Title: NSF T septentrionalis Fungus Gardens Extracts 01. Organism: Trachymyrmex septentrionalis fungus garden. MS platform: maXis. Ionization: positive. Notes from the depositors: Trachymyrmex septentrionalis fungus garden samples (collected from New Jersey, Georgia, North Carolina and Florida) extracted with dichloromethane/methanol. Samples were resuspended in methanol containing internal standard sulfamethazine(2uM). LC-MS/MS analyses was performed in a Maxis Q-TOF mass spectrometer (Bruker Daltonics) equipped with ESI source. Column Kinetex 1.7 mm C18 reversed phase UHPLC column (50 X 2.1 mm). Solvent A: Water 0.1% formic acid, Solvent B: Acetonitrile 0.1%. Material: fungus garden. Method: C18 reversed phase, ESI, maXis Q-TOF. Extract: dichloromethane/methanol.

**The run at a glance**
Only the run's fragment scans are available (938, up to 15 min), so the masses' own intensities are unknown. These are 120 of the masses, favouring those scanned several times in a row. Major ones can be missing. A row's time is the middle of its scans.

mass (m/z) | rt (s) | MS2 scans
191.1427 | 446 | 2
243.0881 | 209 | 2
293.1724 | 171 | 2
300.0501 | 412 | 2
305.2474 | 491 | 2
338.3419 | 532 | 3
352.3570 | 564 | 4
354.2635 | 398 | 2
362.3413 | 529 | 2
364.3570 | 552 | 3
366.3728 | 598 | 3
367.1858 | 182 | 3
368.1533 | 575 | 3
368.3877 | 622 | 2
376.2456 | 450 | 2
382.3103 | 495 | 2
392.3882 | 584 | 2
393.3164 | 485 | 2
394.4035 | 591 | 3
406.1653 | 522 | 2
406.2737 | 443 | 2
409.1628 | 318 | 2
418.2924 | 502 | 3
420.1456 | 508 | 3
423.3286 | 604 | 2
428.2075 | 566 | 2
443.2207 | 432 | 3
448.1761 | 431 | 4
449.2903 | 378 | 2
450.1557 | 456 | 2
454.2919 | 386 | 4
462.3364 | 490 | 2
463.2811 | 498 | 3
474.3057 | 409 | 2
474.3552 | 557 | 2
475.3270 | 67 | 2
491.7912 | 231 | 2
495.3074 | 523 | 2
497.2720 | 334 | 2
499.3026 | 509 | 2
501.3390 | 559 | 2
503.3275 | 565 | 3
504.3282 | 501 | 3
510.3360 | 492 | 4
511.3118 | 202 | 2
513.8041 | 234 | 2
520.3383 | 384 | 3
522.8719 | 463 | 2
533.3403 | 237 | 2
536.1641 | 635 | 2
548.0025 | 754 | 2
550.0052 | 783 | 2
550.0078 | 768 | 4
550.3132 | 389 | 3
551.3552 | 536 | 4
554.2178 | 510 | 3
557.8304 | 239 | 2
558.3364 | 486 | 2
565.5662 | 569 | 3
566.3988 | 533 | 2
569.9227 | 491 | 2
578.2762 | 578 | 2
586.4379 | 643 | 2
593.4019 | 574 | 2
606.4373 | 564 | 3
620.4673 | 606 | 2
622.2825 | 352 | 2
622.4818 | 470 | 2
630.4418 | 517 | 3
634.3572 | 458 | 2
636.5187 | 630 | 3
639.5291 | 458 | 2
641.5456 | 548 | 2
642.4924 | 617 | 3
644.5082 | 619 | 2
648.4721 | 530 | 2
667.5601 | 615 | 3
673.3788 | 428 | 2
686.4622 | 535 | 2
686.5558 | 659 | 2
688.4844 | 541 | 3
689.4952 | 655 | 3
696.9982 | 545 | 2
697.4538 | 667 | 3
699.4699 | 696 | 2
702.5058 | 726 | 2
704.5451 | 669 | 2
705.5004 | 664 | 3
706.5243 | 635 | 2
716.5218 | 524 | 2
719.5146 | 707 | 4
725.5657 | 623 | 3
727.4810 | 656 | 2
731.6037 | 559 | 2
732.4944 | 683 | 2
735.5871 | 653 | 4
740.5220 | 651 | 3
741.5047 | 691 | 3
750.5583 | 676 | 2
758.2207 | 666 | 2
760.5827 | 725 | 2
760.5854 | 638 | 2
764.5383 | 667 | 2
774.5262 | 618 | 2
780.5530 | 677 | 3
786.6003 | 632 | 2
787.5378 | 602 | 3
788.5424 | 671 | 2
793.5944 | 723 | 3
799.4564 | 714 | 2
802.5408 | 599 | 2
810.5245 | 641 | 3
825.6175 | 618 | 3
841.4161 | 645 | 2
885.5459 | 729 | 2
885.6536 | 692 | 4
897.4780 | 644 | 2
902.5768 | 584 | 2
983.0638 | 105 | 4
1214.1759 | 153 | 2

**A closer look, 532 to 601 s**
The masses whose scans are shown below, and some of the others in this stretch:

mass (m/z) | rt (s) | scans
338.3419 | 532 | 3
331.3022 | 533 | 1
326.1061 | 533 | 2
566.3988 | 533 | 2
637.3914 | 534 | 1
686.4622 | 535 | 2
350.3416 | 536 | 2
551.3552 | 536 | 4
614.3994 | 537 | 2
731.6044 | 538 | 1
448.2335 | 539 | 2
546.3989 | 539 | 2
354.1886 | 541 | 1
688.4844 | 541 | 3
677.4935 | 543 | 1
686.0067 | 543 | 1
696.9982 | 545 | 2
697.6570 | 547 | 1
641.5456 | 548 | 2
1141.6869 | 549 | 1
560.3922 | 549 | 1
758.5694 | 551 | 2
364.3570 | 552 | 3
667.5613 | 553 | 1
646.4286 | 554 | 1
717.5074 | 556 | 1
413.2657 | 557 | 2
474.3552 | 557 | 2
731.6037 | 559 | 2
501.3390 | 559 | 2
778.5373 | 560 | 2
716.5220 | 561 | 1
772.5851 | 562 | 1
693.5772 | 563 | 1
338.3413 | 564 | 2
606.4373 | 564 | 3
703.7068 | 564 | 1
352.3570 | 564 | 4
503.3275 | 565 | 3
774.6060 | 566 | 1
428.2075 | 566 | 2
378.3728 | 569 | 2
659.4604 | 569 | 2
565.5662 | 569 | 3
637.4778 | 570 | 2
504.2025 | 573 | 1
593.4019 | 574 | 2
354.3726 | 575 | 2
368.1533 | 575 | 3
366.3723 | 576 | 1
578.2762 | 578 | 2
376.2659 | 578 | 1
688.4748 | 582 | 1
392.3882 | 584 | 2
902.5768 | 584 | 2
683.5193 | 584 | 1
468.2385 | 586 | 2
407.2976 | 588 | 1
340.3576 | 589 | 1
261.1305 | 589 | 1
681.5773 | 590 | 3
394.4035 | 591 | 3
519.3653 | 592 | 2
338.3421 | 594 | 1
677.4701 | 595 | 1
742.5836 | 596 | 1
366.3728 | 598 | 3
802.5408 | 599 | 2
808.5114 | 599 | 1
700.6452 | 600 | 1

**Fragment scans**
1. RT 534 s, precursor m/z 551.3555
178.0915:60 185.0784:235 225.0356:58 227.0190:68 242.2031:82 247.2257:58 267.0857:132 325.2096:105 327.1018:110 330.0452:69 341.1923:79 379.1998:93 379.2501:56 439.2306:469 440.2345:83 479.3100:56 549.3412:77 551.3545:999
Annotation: Best ion formula, uncertain: C29H52NaO8+. A better scan would help confirm this.

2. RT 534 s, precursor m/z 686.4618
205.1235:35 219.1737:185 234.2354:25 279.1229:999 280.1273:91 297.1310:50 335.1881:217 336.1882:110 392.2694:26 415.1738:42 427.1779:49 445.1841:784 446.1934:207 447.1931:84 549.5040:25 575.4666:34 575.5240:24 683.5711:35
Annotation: Composition C40H64NO8+; not identified further. Class: Benzene and substituted derivatives.
Peaks:
  446.1934 C24H30O8+•
  445.1841 C24H29O8+
  415.1738 C23H27O7+
  336.1882 C26H24+•
  335.1881 C22H25NO2+•
  279.1229 C15H19O5+
  219.1737 C15H23O+

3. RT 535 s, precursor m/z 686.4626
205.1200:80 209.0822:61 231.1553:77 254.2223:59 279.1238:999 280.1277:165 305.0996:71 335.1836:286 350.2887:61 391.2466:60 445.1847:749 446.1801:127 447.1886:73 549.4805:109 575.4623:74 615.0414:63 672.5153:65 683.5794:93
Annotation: Ion C40H64NO8+, likely [M+NH4]+ of C40H60O8; structure open. Class: Benzene and substituted derivatives. A better scan would help confirm this.
Peaks:
  446.1801 C23H28NO8+
  445.1847 C24H29O8+
  391.2466 C23H35O5+
  350.2887 C18H40NO5+
  335.1836 C19H27O5+
  279.1238 C15H19O5+

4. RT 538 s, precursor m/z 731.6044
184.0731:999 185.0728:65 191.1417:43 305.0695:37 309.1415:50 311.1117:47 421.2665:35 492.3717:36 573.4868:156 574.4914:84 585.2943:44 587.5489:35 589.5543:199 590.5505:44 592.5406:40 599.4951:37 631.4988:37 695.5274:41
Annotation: Level 3: SM 36:1;O2 | C41H83N2O6P | [M+H]+.
Peaks:
  592.5406 C34H75NO4P+ (loss of C7H9NO2)
  590.5505 C38H72NO3+
  589.5543 C39H73O3+
  184.0731 C5H15NO4P+

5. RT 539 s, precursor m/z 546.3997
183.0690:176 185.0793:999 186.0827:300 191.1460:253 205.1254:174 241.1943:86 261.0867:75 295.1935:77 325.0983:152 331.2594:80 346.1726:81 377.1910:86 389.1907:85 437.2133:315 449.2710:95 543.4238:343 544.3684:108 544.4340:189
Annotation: Best ion formula, uncertain: C29H56NO8+. Another ion of the same compound would help confirm this. Much of the strong signal is not assigned to this ion.

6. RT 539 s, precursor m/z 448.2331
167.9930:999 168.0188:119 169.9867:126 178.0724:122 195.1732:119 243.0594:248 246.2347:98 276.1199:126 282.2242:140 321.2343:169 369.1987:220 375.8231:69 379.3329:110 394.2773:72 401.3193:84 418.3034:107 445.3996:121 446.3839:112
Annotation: Ion C25H38NO2S2+, likely [M+H]+ of C25H37NO2S2; structure open. A better scan would help confirm this.
Structure candidates for C25H37NO2S2 [M+H]+, most likely first:
  CCCCCCC(O)CC=CCCCCCCCC(=O)Sc1nc2ccccc2s1 (in silico) (0.14)
  other (0.86)
Peaks:
  282.2242 C17H32NS+ (loss of C8H6O2S)
  195.1732 C13H23O+
  178.0724 C7H16NS2+
  167.9930 C7H6NS2+

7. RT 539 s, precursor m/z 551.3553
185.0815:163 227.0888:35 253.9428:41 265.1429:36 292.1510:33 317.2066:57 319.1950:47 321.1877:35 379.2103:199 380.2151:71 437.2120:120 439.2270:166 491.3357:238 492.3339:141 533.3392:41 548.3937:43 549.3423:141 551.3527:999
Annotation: Best ion formula, uncertain: C29H52NaO8+.

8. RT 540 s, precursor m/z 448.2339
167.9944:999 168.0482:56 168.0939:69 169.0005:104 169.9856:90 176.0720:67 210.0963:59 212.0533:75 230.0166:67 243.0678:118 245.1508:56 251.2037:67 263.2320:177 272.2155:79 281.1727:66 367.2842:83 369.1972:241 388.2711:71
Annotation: Ion C25H38NO2S2+, likely [M+H]+ of C25H37NO2S2; structure open. A better scan would help confirm this.
Structure candidates for C25H37NO2S2 [M+H]+, most likely first:
  CCCCCCC(O)CC=CCCCCCCCC(=O)Sc1nc2ccccc2s1 (in silico) (0.14)
  other (0.86)
Peaks:
  212.0533 C13H10NS+
  168.0482 C8H10NOS+
  167.9944 C7H6NS2+

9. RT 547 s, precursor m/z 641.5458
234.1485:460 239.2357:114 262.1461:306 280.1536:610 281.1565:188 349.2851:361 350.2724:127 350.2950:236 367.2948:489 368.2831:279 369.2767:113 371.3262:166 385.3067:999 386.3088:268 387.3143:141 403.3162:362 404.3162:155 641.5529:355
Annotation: Ion C37H73N2O6+, likely [M+H]+ of C37H72N2O6; structure open. A better scan would help confirm this.
Peaks:
  641.5529 C37H73N2O6+ (precursor)
  403.3162 C21H43N2O5+
  385.3067 C21H41N2O4+
  371.3262 C21H43N2O3+
  367.2948 C21H39N2O3+
  350.2950 C26H38+•
  350.2724 C24H34N2+•
  349.2851 C21H37N2O2+
  280.1536 C15H22NO4+
  239.2357 C16H31O+
  234.1485 C14H20NO2+

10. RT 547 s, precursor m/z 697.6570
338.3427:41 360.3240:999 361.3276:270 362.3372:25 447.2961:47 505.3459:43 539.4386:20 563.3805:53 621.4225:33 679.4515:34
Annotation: Composition C44H86N2NaO2+; not identified further.
Peaks:
  360.3240 C22H43NNaO+
  338.3427 C22H44NO+

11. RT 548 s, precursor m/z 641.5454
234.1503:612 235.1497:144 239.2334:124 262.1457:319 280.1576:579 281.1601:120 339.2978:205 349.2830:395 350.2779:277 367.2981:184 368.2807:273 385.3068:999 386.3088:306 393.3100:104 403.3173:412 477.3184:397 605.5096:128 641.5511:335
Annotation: Best ion formula, uncertain: C37H73N2O6+. A better scan would help confirm this.

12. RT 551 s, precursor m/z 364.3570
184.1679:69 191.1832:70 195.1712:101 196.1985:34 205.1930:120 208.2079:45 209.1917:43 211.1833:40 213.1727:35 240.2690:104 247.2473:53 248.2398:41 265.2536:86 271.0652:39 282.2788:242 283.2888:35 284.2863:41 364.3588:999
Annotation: Best ion formula, uncertain: C24H46NO+.

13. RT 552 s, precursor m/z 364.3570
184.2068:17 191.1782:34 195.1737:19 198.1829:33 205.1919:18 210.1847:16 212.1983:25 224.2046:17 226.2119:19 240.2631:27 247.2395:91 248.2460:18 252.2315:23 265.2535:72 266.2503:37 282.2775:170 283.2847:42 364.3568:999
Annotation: Best ion formula, uncertain: C24H46NO+. A better scan would help confirm this.

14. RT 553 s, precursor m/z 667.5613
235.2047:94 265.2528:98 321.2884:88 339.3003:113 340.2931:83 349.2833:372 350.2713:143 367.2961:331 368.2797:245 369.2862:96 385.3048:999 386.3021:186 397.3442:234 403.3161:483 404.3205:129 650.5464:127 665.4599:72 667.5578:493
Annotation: Ion C39H75N2O6+, likely [M+H]+ of C39H74N2O6; structure open.
Peaks:
  667.5578 C39H75N2O6+ (precursor)
  403.3161 C21H43N2O5+
  385.3048 C21H41N2O4+
  368.2797 C21H38NO4+
  367.2961 C21H39N2O3+
  350.2713 C24H34N2+•
  349.2833 C21H37N2O2+
  339.3003 C20H39N2O2+
  321.2884 C20H37N2O+
  265.2528 C18H33O+
  235.2047 C16H27O+

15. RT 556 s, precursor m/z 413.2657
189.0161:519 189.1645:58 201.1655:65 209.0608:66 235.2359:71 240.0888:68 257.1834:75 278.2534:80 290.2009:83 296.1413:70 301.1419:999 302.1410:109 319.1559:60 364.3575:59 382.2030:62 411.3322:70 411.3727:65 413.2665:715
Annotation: Tentatively Dioctyl Phthalate, CCCCCCCCOC(=O)c1ccccc1C(=O)OCCCCCCCC or a related isomer (C24H38O4, [M+Na]+). Class: Benzene and substituted derivatives.
Peaks:
  413.2665 C24H38NaO4+ (precursor)
  301.1419 C16H22NaO4+ (loss of C8H16)
  189.1645 C14H21+
  189.0161 C8H6NaO4+

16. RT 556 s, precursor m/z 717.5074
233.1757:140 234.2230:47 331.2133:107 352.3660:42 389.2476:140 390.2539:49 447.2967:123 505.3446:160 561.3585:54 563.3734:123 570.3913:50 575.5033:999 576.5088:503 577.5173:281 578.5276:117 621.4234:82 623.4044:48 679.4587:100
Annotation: Ion C39H74O9P+, likely [M+H]+ of C39H73O9P; structure open. Class: Glycerophospholipids.
Peaks:
  577.5173 C37H69O4+ (loss of C2H5O5P)
  576.5088 C37H68O4+•
  575.5033 C37H67O4+ (loss of C2H7O5P)
  389.2476 C27H33O2+

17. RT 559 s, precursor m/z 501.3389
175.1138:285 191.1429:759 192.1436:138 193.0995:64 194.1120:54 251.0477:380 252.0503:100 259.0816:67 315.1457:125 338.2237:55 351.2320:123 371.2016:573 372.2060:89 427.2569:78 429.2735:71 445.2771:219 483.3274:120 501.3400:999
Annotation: Precursor loses H2O to 483.3274, C4H8 to 445.2771. Formula: undetermined. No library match.

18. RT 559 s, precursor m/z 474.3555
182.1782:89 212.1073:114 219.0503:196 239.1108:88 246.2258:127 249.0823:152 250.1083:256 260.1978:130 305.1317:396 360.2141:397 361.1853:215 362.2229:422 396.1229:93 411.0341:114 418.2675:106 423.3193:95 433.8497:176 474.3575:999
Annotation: Best ion formula, uncertain: C29H48NO4+. A better scan would help confirm this. Much of the strong signal is not assigned to this ion.

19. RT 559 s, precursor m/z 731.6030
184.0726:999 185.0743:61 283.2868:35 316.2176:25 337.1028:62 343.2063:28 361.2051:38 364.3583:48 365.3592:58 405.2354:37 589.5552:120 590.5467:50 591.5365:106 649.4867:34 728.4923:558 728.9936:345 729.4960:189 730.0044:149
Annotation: SM 36:1;O2, C41H83N2O6P, [M+H]+; sphingomyelin by its class-specific fragments.
Peaks:
  364.3583 C24H46NO+
  184.0726 C5H15NO4P+

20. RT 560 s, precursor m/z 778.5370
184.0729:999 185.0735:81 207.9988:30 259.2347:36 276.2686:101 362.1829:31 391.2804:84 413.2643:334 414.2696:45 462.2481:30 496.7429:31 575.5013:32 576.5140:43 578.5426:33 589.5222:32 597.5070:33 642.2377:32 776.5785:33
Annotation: Fragments are those of a phosphatidylcholine. Mass fits PC 36:6, C44H76NO8P, as [M+H]+.
Peaks:
  576.5140 C40H66NO+
  413.2643 C19H42O7P+
  276.2686 C19H34N+
  184.0729 C5H15NO4P+

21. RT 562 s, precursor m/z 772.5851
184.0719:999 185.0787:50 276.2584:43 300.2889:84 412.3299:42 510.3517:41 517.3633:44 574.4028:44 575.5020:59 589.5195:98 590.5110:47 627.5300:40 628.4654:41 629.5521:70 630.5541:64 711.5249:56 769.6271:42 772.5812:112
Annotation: Composition C43H83NO8P+; not identified further. Class: Glycerophospholipids.
Peaks:
  772.5812 C43H83NO8P+ (precursor)
  629.5521 C41H73O4+
  589.5195 C38H69O4+ (loss of C5H14NO4P)
  575.5020 C37H67O4+ (loss of C6H16NO4P)
  517.3633 C28H54O6P+
  300.2889 C18H38NO2+

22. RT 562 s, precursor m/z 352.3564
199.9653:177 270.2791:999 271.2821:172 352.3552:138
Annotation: Ion C23H46NO+, likely [M+H]+ of C23H45NO; structure open.
Structure candidates for C23H45NO [M+H]+, most likely first:
  N-cyclohexylheptadecanamide, CCCCCCCCCCCCCCCCC(=O)NC1CCCCC1 (0.25)
  CCCCCCCCCCCCCCCC(=O)N(C)C1CCCCC1 (in silico) (0.04)
  other (0.71)
Peaks:
  352.3552 C23H46NO+ (precursor)
  270.2791 C17H36NO+ (loss of C6H10)

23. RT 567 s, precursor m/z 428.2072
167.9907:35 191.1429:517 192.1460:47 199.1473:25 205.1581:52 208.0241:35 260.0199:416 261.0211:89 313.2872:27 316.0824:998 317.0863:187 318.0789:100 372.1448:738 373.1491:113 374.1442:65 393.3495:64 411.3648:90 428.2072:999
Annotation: Ion C25H34NOS2+, likely [M+H]+ of C25H33NOS2; structure open. Class: Benzothiazoles.
Peaks:
  428.2072 C25H34NOS2+ (precursor)
  372.1448 C21H26NOS2+ (loss of C4H8)
  316.0824 C17H18NOS2+ (loss of C8H16)
  260.0199 C13H10NOS2+ (loss of C12H24)
  205.1581 C14H21O+
  191.1429 C13H19O+

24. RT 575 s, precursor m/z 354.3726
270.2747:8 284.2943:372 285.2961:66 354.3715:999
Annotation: Ion C23H48NO+, likely [M+H]+ of C23H47NO; structure open.
Peaks:
  354.3715 C23H48NO+ (precursor)
  284.2943 C18H38NO+ (loss of C5H10)

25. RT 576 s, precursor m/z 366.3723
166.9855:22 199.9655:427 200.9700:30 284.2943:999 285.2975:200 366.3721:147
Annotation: Ion C24H48NO+, likely [M+H]+ of C24H47NO; structure open.
Structure candidates for C24H47NO [M+H]+, most likely first:
  N-cyclohexyloctadecanamide, CCCCCCCCCCCCCCCCCC(=O)NC1CCCCC1 (0.47)
  other (0.53)
Peaks:
  366.3721 C24H48NO+ (precursor)
  284.2943 C18H38NO+ (loss of C6H10)

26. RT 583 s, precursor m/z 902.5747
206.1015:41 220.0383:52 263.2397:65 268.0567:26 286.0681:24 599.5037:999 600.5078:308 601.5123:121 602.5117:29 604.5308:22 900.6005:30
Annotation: Composition C47H85NO13P+; not identified further. Class: Glycerophospholipids.
Peaks:
  599.5037 C39H67O4+
  206.1015 C8H16NO5+

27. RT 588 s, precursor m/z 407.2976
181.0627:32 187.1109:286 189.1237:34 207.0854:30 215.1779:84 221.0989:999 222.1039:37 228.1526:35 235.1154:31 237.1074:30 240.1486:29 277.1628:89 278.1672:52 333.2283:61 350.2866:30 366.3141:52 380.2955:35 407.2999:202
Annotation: Formula: undetermined. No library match.

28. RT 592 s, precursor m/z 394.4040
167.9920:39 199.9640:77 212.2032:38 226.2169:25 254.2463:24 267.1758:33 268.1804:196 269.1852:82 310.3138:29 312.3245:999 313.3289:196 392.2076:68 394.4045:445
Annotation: Ion C26H52NO+, likely [M+H]+ of C26H51NO; structure open. Class: Fatty Acyls.
Structure candidates for C26H51NO [M+H]+, most likely first:
  CCCCCCCCCCCCCCCCCCCC(=O)NC1CCCCC1 (in silico) (0.19)
  2-cyclohexyl-N-ethyl-2-hexyldodecanamide, CCCCCCCCCCC(CCCCCC)(C(=O)NCC)C1CCCCC1 (0.03)
  other (0.78)
Peaks:
  394.4045 C26H52NO+ (precursor)
  312.3245 C20H42NO+ (loss of C6H10)

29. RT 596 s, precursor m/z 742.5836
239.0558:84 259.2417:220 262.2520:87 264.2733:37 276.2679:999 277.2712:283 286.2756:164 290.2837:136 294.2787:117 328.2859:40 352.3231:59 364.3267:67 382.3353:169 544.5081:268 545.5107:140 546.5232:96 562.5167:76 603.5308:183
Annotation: Lipid HexCer 36:2;O3 (C42H79NO9, [M+H]+); chains and positions are not fixed.
Peaks:
  562.5167 C36H68NO3+ (loss of C6H12O6)
  546.5232 C36H68NO2+ (loss of C6H12O7)
  544.5081 C36H66NO2+ (loss of C6H14O7)
  328.2859 C19H38NO3+
  294.2787 C19H36NO+
  290.2837 C20H36N+
  276.2679 C19H34N+
  262.2520 C18H32N+
  259.2417 C19H31+
  239.0558 C11H11O6+

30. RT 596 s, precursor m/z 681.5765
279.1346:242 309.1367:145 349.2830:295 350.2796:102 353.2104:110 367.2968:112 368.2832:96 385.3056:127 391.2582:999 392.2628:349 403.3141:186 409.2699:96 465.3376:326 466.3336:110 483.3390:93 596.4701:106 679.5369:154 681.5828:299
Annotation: Best ion formula, uncertain: C40H77N2O6+. A better scan would help confirm this.

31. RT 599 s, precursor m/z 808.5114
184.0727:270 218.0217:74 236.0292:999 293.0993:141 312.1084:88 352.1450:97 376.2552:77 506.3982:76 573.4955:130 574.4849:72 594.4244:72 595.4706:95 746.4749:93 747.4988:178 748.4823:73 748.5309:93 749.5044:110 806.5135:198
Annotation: Tentatively the lipid PS 38:6 (C44H74NO10P, [M+H]+).
Peaks:
  747.4988 C43H72O8P+ (loss of CH3NO2)
  746.4749 C42H69NO8P+ (loss of C2H6O2)
  574.4849 C36H64NO4+
  312.1084 C14H18NO7+
  293.0993 C8H22O9P+
  218.0217 C7H9NO5P+
  184.0727 C5H15NO4P+

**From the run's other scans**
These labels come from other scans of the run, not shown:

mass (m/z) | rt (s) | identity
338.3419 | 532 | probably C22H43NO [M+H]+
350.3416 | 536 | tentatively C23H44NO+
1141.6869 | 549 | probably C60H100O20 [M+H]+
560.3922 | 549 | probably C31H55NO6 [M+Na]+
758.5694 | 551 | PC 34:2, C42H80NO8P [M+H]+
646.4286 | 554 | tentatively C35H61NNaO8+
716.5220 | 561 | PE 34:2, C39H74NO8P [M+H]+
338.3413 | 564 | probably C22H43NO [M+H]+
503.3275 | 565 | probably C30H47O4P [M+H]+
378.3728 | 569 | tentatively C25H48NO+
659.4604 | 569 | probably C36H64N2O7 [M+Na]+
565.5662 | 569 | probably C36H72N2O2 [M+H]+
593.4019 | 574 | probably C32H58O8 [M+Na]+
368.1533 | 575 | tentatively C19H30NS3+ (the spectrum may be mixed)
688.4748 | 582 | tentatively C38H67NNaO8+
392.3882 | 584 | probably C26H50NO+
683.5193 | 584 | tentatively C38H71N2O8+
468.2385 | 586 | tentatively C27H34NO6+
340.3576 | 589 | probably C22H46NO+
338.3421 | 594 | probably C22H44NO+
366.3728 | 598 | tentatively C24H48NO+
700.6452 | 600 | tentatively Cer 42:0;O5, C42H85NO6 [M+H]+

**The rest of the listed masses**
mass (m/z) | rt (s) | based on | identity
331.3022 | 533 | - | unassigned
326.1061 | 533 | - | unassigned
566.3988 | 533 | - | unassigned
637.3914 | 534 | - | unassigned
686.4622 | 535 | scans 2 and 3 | probably C40H60O8 [M+NH4]+
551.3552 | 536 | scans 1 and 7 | tentatively C29H52NaO8+
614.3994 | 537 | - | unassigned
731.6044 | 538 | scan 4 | SM 36:1;O2, C41H83N2O6P [M+H]+
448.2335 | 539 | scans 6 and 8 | probably C25H37NO2S2 [M+H]+
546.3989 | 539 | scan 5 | tentatively C29H56NO8+ (the spectrum may be mixed)
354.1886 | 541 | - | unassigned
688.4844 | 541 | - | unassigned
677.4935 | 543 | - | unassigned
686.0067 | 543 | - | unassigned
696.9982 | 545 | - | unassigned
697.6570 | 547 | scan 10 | C44H86N2NaO2+
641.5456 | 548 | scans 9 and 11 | probably C37H72N2O6 [M+H]+
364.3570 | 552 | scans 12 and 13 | tentatively C24H46NO+
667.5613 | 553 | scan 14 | probably C39H74N2O6 [M+H]+
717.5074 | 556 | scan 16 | probably C39H73O9P [M+H]+
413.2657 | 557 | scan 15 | tentatively Dioctyl Phthalate or an isomer, C24H38O4 [M+Na]+, usually a lab contaminant
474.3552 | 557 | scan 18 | tentatively C29H48NO4+ (the spectrum may be mixed)
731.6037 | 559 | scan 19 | SM 36:1;O2, C41H83N2O6P [M+H]+
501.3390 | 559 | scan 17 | unassigned
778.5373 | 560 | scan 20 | PC 36:6, C44H76NO8P [M+H]+
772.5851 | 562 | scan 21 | C43H83NO8P+
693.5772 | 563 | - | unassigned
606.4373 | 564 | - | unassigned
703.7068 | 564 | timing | probably [2M+H]+ of the molecule that gives 352.3570 (C23H45NO)
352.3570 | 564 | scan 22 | probably C23H45NO [M+H]+
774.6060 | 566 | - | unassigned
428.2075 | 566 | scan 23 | probably C25H33NOS2 [M+H]+
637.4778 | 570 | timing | probably [M+H]+ of the molecule that gives 659.4604 (C36H64N2O7)
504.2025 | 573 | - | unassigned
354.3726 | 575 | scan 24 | probably C23H47NO [M+H]+
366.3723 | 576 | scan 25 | probably C24H47NO [M+H]+
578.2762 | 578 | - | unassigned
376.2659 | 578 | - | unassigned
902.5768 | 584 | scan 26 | C47H85NO13P+
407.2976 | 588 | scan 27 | unassigned
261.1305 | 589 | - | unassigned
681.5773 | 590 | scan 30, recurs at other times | tentatively C40H77N2O6+ (perhaps background, or a peak's tail)
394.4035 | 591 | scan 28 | probably C26H51NO [M+H]+
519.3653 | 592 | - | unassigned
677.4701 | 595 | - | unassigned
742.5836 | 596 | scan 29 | HexCer 36:2;O3, C42H79NO9 [M+H]+
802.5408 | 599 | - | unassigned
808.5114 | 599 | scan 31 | tentatively PS 38:6, C44H74NO10P [M+H]+

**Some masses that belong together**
- At 564 s, 2 masses probably come from one molecule, C23H45NO: 352.3570 [M+H]+ and 703.7068 [2M+H]+.
- At 569 s, 2 masses probably come from one molecule, C36H64N2O7: 659.4604 [M+Na]+ and 637.4778 [M+H]+.